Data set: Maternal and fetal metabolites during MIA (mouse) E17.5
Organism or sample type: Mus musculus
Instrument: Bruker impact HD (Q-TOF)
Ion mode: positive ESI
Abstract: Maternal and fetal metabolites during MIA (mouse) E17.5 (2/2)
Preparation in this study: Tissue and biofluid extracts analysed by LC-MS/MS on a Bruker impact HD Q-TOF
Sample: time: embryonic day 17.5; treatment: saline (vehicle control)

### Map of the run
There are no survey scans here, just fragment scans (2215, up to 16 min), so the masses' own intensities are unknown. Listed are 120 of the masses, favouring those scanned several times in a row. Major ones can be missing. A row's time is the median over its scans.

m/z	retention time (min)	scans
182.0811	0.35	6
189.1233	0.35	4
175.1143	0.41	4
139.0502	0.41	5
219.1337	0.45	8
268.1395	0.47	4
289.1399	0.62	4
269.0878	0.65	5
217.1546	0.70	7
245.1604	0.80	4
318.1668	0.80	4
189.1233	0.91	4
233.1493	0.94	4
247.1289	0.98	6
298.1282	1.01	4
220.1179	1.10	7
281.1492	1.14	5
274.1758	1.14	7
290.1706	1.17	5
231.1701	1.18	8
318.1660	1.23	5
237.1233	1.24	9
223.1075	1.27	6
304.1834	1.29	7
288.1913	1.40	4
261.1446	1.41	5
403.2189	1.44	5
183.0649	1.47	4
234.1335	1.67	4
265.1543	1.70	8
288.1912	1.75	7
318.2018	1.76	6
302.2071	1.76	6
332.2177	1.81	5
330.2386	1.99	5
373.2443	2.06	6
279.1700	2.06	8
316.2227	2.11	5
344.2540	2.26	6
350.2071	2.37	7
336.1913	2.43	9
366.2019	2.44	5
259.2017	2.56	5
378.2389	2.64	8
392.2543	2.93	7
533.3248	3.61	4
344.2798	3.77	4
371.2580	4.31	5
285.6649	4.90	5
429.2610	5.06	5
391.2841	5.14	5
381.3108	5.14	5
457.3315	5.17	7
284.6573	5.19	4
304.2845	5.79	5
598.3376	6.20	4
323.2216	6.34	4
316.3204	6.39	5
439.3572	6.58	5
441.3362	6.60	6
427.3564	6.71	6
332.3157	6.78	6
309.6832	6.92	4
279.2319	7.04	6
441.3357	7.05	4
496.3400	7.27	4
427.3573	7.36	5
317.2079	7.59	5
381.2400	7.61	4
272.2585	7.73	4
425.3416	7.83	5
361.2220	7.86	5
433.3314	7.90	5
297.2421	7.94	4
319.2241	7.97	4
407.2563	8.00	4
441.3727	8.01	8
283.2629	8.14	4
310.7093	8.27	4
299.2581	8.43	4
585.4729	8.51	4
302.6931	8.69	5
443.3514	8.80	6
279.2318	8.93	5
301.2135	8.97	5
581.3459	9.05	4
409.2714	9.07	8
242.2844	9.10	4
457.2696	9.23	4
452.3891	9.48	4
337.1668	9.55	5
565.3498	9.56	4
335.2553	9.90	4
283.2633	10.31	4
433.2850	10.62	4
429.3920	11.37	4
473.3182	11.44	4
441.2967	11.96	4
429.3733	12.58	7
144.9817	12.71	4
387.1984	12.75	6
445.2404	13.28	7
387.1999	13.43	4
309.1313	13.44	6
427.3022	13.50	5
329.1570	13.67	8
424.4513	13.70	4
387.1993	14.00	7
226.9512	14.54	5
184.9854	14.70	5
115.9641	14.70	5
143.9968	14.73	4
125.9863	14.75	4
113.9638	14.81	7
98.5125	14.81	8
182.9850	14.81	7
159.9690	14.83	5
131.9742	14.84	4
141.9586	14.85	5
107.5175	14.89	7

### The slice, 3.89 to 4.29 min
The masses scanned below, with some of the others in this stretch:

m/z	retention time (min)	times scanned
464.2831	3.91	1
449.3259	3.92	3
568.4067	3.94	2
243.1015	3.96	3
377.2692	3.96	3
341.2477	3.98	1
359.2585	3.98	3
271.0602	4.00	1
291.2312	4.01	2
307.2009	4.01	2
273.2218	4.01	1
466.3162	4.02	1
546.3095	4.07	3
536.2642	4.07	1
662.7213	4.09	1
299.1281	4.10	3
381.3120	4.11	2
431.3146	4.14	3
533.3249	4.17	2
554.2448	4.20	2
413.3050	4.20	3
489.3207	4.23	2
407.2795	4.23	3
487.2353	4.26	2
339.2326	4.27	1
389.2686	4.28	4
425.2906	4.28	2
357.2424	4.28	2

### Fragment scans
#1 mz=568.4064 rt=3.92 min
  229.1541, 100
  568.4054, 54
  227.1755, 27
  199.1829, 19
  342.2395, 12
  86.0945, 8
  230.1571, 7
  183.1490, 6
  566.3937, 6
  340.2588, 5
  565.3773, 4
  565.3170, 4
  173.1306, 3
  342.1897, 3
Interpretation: Ion C29H54N5O6+, likely [M+H]+ of C29H53N5O6; structure open. (p = 0.93).
Fragment ions:
  568.4054 C29H54N5O6+ (precursor)
  342.2395 C17H32N3O4+
  340.2588 C18H34N3O3+
  229.1541 C11H21N2O3+
  227.1755 C12H23N2O2+
  183.1490 C10H19N2O+

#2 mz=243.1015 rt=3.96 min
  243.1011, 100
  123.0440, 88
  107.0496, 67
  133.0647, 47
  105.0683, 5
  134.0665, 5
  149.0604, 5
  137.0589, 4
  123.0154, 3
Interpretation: Equol, C15H14O3, [M+H]+, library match (level 2). SMILES Oc1ccc(C2COc3cc(O)ccc3C2)cc1.
Fragment ions:
  243.1011 C15H15O3+ (precursor)
  149.0604 C9H9O2+ loss of C6H6O
  137.0589 C8H9O2+
  133.0647 C9H9O+
  123.0440 C7H7O2+
  107.0496 C7H7O+ hydroxybenzyl

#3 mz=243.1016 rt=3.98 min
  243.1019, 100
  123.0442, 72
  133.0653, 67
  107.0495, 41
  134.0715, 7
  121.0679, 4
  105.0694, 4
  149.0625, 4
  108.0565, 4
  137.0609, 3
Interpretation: [M+H]+ of Equol (C15H14O3); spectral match. Oc1ccc(C2COc3cc(O)ccc3C2)cc1.
Fragment ions:
  243.1019 C15H15O3+ (precursor)
  133.0653 C9H9O+
  123.0442 C7H7O2+
  107.0495 C7H7O+ hydroxybenzyl
  105.0694 C8H9+

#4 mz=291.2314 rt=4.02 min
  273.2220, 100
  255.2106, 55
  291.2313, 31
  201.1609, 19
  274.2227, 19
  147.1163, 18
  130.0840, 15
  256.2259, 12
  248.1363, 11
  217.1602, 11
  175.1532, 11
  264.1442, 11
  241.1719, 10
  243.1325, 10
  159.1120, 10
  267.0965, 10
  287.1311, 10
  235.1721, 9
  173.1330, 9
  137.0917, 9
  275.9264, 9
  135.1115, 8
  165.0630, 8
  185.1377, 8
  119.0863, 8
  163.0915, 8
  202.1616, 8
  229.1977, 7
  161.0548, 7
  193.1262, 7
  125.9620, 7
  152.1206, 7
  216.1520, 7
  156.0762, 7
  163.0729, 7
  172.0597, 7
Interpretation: The ion is C19H31O2+. (p = 1.00).
Fragment ions:
  291.2313 C19H31O2+ (precursor)
  273.2220 C19H29O+ loss of H2O
  255.2106 C19H27+ loss of 2 H2O
  173.1330 C13H17+
  147.1163 C11H15+
  119.0863 C9H11+
Structure candidates for C19H30O2 [M+H]+, most likely first:
  androst-5-en-3beta,17beta-diol, CC12CCC(O)CC1=CCC1C2CCC2(C)C(O)CCC12: 35%
  CC12CCC3C(CCC4CCCCC43C)C1C(O)CC2=O: 8%
  CC12CCC(=O)C1CCC1C2CCC2(C)C(O)CCC12C: 6%
  Dihydrotestosterone, CC12CCC3C(CCC4CC(=O)CCC43C)C1CCC2O: 6%
  Androsterone, CC12CCC3C(CCC4CC(O)CCC43C)C1CCC2=O: 3%
  none of these: 42%

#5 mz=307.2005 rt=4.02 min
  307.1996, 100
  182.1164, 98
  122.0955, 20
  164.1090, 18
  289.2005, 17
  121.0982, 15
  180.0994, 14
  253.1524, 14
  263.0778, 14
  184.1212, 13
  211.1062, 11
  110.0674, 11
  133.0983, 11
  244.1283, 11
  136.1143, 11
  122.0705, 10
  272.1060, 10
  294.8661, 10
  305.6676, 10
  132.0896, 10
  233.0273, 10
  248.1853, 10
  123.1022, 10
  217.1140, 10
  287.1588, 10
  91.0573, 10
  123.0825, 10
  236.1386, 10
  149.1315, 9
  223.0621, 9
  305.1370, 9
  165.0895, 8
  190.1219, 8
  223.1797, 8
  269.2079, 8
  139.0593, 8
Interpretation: No confident match or formula.

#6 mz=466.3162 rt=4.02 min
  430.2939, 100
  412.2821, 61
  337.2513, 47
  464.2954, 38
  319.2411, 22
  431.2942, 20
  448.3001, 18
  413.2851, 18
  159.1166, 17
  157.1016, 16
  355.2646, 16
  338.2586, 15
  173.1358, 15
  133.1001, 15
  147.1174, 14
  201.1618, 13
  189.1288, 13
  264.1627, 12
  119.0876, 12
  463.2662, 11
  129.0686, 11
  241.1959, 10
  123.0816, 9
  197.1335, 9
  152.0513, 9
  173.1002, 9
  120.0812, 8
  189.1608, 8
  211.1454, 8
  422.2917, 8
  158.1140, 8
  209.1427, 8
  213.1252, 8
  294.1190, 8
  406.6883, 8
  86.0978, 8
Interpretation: The ion is C26H44NO6+. (p = 1.00). Likely class: Steroids and steroid derivatives.
Fragment ions:
  430.2939 C26H40NO4+ loss of 2 H2O
  412.2821 C23H40O6+•
  337.2513 C24H33O+
  319.2411 C24H31+
  241.1959 C18H25+
  159.1166 C12H15+
  157.1016 C12H13+
  147.1174 C11H15+
  133.1001 C10H13+
  120.0812 C8H10N+
Structure candidates for C26H43NO6 [M+H]+, most likely first:
  glycohyocholic acid, CC(CCC(=O)NCC(=O)O)C1CCC2C3C(O)C(O)C4CC(O)CCC4(C)C3CCC12C: 14%
  CC(CCC(=O)NCC(=O)O)C1CCC2C3(O)CCC4CC(O)CCC4(C)C3CC(O)C12C: 6%
  none of these: 80%

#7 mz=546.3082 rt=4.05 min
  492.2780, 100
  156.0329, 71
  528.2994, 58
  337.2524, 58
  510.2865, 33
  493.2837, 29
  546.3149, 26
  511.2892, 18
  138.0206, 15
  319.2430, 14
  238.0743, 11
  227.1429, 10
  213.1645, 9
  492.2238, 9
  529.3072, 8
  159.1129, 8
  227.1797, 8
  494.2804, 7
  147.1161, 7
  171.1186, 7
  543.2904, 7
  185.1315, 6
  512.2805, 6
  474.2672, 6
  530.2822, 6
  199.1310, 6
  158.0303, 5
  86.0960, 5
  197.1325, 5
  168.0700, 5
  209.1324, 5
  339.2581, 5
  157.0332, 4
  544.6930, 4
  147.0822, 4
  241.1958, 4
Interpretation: [M+H]+ of C27H47NO8S; a weak lead is CC(CCC(=O)NC(CO)CS(=O)(=O)O)C1CCC2C3C(O)CC4CC(O)CCC4(C)C3CC(O)C12C or something close to it. (p = 0.51). Likely class: Steroids and steroid derivatives.
Fragment ions:
  546.3149 C27H48NO8S+ (precursor)
  528.2994 C27H46NO7S+ loss of H2O
  510.2865 C27H44NO6S+ loss of 2 H2O
  492.2780 C27H42NO5S+ loss of 3 H2O
  474.2672 C27H40NO4S+
  337.2524 C24H33O+
  319.2430 C24H31+
  241.1958 C18H25+
  238.0743 C8H16NO5S+
  227.1797 C17H23+
  227.1429 C16H19O+
  213.1645 C16H21+
  209.1324 C16H17+
  197.1325 C15H17+
  185.1315 C14H17+
  158.0303 C2H8NO7+
  156.0329 C3H10NO4S+
  147.1161 C11H15+
  86.0960 C5H12N+
Structure candidates for C27H47NO8S [M+H]+, most likely first:
  CC(CCC(=O)NC(CO)CS(=O)(=O)O)C1CCC2C3C(O)CC4CC(O)CCC4(C)C3CC(O)C12C: 39%
  CC(CCC(=O)NCC(O)CS(=O)(=O)O)C1CCC2C3C(O)CC4CC(O)CCC4(C)C3CC(O)C12C (in silico): 6%
  none of these: 55%

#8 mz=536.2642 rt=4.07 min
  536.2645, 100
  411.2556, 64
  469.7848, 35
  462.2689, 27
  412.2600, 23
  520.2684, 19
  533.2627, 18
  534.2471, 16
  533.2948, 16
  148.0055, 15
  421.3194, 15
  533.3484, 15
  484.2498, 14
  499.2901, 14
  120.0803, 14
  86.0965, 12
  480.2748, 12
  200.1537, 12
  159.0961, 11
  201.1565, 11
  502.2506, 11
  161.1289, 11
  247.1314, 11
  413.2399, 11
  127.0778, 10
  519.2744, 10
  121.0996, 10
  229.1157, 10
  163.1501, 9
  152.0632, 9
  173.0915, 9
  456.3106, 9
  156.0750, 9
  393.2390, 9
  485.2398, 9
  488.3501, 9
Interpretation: Ion C26H43NNaO7S+, likely [M+Na]+ of C26H43NO7S; structure open.

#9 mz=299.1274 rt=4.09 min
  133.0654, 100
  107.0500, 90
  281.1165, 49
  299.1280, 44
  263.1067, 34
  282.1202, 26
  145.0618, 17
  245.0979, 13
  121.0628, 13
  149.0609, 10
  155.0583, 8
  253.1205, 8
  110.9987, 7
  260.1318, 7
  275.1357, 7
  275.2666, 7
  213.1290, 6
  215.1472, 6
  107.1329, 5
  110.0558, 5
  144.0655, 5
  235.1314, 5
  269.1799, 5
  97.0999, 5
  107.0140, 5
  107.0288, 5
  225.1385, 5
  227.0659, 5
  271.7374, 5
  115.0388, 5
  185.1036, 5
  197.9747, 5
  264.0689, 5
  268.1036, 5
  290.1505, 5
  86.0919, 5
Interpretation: [M+H]+ of C18H18O4; a weak lead is Enterolactone, O=C1OCC(Cc2cccc(O)c2)C1Cc1cccc(O)c1 or something close to it. A better scan would help confirm this. (p = 0.64).
Fragment ions:
  299.1280 C18H19O4+ (precursor)
  281.1165 C18H17O3+ loss of H2O
  263.1067 C18H15O2+ loss of 2 H2O
  133.0654 C9H9O+
  115.0388 C5H7O3+
  107.0500 C7H7O+
Structure candidates for C18H18O4 [M+H]+, most likely first:
  Enterolactone, O=C1OCC(Cc2cccc(O)c2)C1Cc1cccc(O)c1: 31%
  3,4-bis[(4-hydroxyphenyl)methyl]oxolan-2-one, O=C1OCC(Cc2ccc(O)cc2)C1Cc1ccc(O)cc1: 8%
  none of these: 61%

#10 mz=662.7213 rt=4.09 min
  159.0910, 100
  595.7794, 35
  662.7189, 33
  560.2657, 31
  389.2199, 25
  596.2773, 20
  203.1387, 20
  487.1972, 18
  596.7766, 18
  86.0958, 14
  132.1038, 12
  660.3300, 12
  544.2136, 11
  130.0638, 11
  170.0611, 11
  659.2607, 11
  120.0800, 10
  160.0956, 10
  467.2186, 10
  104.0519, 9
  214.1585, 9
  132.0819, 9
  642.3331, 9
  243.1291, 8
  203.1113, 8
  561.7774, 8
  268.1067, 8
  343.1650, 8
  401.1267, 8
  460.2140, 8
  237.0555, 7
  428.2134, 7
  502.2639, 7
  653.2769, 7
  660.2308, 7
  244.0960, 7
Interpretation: By mass alone: 159.0910 C10H11N2+, 86.0958 C5H12N+.

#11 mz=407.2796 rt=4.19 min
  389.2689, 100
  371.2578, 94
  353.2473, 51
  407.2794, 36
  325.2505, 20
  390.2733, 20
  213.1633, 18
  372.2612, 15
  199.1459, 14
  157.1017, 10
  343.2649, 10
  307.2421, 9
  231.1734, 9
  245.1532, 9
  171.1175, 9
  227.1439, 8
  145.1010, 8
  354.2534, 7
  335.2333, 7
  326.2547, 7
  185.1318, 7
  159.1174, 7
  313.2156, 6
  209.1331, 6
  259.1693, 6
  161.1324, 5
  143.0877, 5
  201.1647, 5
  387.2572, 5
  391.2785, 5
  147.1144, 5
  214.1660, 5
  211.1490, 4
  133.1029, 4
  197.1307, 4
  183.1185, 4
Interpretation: C24H38O5, [M+H]+: 3-alpha-7-beta-12-keto or an isomer (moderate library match). CC(CCC(=O)O)C1CCC2C3C(O)CC4CC(O)CCC4(C)C3CC(=O)C12C. (Steroids and steroid derivatives).
Fragment ions:
  407.2794 C24H39O5+ (precursor)
  389.2689 C24H37O4+ loss of H2O
  371.2578 C24H35O3+ loss of 2 H2O
  353.2473 C24H33O2+ loss of 3 H2O
  307.2421 C23H31+
  259.1693 C17H23O2+
  245.1532 C16H21O2+
  231.1734 C16H23O+
  213.1633 C16H21+
  211.1490 C16H19+
  209.1331 C16H17+
  185.1318 C14H17+
  171.1175 C13H15+
  161.1324 C12H17+
  159.1174 C12H15+
  157.1017 C12H13+
  145.1010 C11H13+

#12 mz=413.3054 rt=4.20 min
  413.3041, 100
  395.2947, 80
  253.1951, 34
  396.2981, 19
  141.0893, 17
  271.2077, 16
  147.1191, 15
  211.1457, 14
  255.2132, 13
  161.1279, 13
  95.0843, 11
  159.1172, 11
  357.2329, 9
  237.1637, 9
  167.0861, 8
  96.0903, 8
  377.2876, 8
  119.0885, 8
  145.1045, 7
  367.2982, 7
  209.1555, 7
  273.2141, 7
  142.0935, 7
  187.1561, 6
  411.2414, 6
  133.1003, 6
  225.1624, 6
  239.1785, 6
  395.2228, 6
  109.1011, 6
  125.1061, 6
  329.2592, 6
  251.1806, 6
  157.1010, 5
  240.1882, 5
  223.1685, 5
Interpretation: The ion is C27H41O3+. (p = 0.98). Likely class: Steroids and steroid derivatives.
Fragment ions:
  413.3041 C27H41O3+ (precursor)
  395.2947 C27H39O2+ loss of H2O
  367.2982 C26H39O+ loss of CH2O2
  253.1951 C19H25+
  239.1785 C18H23+
  237.1637 C18H21+
  223.1685 C14H23O2+
  167.0861 C13H11+
  159.1172 C12H15+
  157.1010 C12H13+
  133.1003 C10H13+
  109.1011 C8H13+

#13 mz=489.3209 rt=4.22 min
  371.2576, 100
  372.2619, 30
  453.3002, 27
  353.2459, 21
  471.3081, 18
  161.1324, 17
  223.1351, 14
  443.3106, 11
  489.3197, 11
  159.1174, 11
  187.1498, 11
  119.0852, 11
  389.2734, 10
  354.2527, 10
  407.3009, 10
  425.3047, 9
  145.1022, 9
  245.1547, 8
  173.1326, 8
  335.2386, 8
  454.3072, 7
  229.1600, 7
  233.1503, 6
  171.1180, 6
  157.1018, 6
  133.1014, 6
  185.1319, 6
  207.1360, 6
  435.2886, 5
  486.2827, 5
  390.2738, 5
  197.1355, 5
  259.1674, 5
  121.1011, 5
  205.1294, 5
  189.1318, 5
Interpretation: The ion is C29H45O6+. (p = 0.98).
Fragment ions:
  489.3197 C29H45O6+ (precursor)
  453.3002 C29H41O4+ loss of 2 H2O
  435.2886 C29H39O3+ loss of 3 H2O
  425.3047 C28H41O3+ loss of CH2O2 + H2O
  371.2576 C24H35O3+
  353.2459 C24H33O2+
  185.1319 C14H17+
  173.1326 C13H17+
  161.1324 C12H17+
  159.1174 C12H15+
  157.1018 C12H13+
  133.1014 C10H13+
  121.1011 C9H13+
  119.0852 C9H11+

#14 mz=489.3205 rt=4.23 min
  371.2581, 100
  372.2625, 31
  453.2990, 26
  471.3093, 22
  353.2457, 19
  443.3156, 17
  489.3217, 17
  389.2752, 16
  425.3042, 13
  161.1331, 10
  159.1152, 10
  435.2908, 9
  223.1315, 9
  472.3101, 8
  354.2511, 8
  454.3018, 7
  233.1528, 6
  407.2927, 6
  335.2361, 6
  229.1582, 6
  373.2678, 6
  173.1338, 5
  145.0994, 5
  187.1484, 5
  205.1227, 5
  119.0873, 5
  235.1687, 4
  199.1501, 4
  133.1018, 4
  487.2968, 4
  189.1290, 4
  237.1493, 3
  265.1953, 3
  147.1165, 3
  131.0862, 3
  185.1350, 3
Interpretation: The ion is C29H45O6+. (p = 0.98).
Fragment ions:
  489.3217 C29H45O6+ (precursor)
  471.3093 C29H43O5+ loss of H2O
  453.2990 C29H41O4+ loss of 2 H2O
  443.3156 C28H43O4+ loss of CH2O2
  435.2908 C29H39O3+ loss of 3 H2O
  425.3042 C28H41O3+ loss of CH2O2 + H2O
  407.2927 C28H39O2+
  371.2581 C24H35O3+
  235.1687 C15H23O2+
  233.1528 C15H21O2+
  229.1582 C16H21O+
  205.1227 C13H17O2+
  187.1484 C14H19+
  161.1331 C12H17+
  133.1018 C10H13+

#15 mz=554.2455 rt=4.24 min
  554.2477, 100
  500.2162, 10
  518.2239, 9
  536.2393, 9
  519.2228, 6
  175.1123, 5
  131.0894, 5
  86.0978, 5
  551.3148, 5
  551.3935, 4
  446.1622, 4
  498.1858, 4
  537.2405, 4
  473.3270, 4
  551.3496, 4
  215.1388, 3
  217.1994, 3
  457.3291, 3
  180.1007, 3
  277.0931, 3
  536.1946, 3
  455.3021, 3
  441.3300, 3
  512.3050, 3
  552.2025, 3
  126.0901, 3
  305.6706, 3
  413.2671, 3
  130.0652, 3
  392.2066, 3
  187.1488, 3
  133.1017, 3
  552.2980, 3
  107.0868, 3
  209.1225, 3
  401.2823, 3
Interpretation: Precursor loses 2 H2O to 518.2239. By mass alone: 133.1017 C10H13+, 130.0652 C9H8N+.

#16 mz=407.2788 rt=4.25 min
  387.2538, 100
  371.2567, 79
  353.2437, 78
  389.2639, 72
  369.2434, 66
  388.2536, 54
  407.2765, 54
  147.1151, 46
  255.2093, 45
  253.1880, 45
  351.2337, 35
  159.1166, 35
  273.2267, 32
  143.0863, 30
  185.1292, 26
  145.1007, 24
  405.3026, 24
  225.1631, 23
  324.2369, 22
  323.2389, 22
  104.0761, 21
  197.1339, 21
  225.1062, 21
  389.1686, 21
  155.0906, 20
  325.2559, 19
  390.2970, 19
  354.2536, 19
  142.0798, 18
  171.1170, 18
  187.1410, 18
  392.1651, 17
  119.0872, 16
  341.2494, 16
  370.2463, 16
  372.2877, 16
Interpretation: Precursor loses 2 H2O to 371.2567. By mass alone: 171.1170 C13H15+, 159.1166 C12H15+, 145.1007 C11H13+.

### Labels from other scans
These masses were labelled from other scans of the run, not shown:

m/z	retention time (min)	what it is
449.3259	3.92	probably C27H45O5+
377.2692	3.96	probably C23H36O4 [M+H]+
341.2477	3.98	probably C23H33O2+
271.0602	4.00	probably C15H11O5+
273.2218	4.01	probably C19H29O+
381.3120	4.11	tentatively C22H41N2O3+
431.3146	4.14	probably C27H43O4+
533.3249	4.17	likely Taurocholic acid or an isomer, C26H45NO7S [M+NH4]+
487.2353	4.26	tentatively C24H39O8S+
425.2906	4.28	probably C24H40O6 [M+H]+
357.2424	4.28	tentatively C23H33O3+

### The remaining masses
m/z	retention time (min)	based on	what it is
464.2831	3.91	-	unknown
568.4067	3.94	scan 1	probably C29H53N5O6 [M+H]+
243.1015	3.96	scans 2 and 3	putatively Equol, C15H14O3 [M+H]+
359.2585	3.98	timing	probably [M+H-H2O]+ of the molecule that gives 377.2692 (C23H36O4)
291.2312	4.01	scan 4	C19H31O2+
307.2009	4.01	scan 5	unknown
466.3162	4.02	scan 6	C26H44NO6+
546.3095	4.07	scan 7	tentatively CC(CCC(=O)NC(CO)CS(=O)(=O)O)C1CCC2C3C(O)CC4CC(O)CCC4(C)C3CC(O)C12C or an isomer, C27H47NO8S [M+H]+
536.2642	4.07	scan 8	probably C26H43NO7S [M+Na]+
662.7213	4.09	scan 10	unknown
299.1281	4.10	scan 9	tentatively Enterolactone or an isomer, C18H18O4 [M+H]+
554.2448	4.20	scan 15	unknown
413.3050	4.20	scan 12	C27H41O3+
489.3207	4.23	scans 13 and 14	C29H45O6+
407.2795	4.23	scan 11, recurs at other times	tentatively 3-alpha-7-beta-12-keto or an isomer, C24H38O5 [M+H]+ (perhaps background, or a peak's tail)
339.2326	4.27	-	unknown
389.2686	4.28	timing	probably [M+H-2H2O]+ of the molecule that gives 425.2906 (C24H40O6)

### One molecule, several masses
- At 3.96 min, 2 masses probably come from one molecule, C23H36O4: 377.2692 [M+H]+ and 359.2585 [M+H-H2O]+.
- At 4.28 min, 2 masses probably come from one molecule, C24H40O6: 425.2906 [M+H]+ and 389.2686 [M+H-2H2O]+.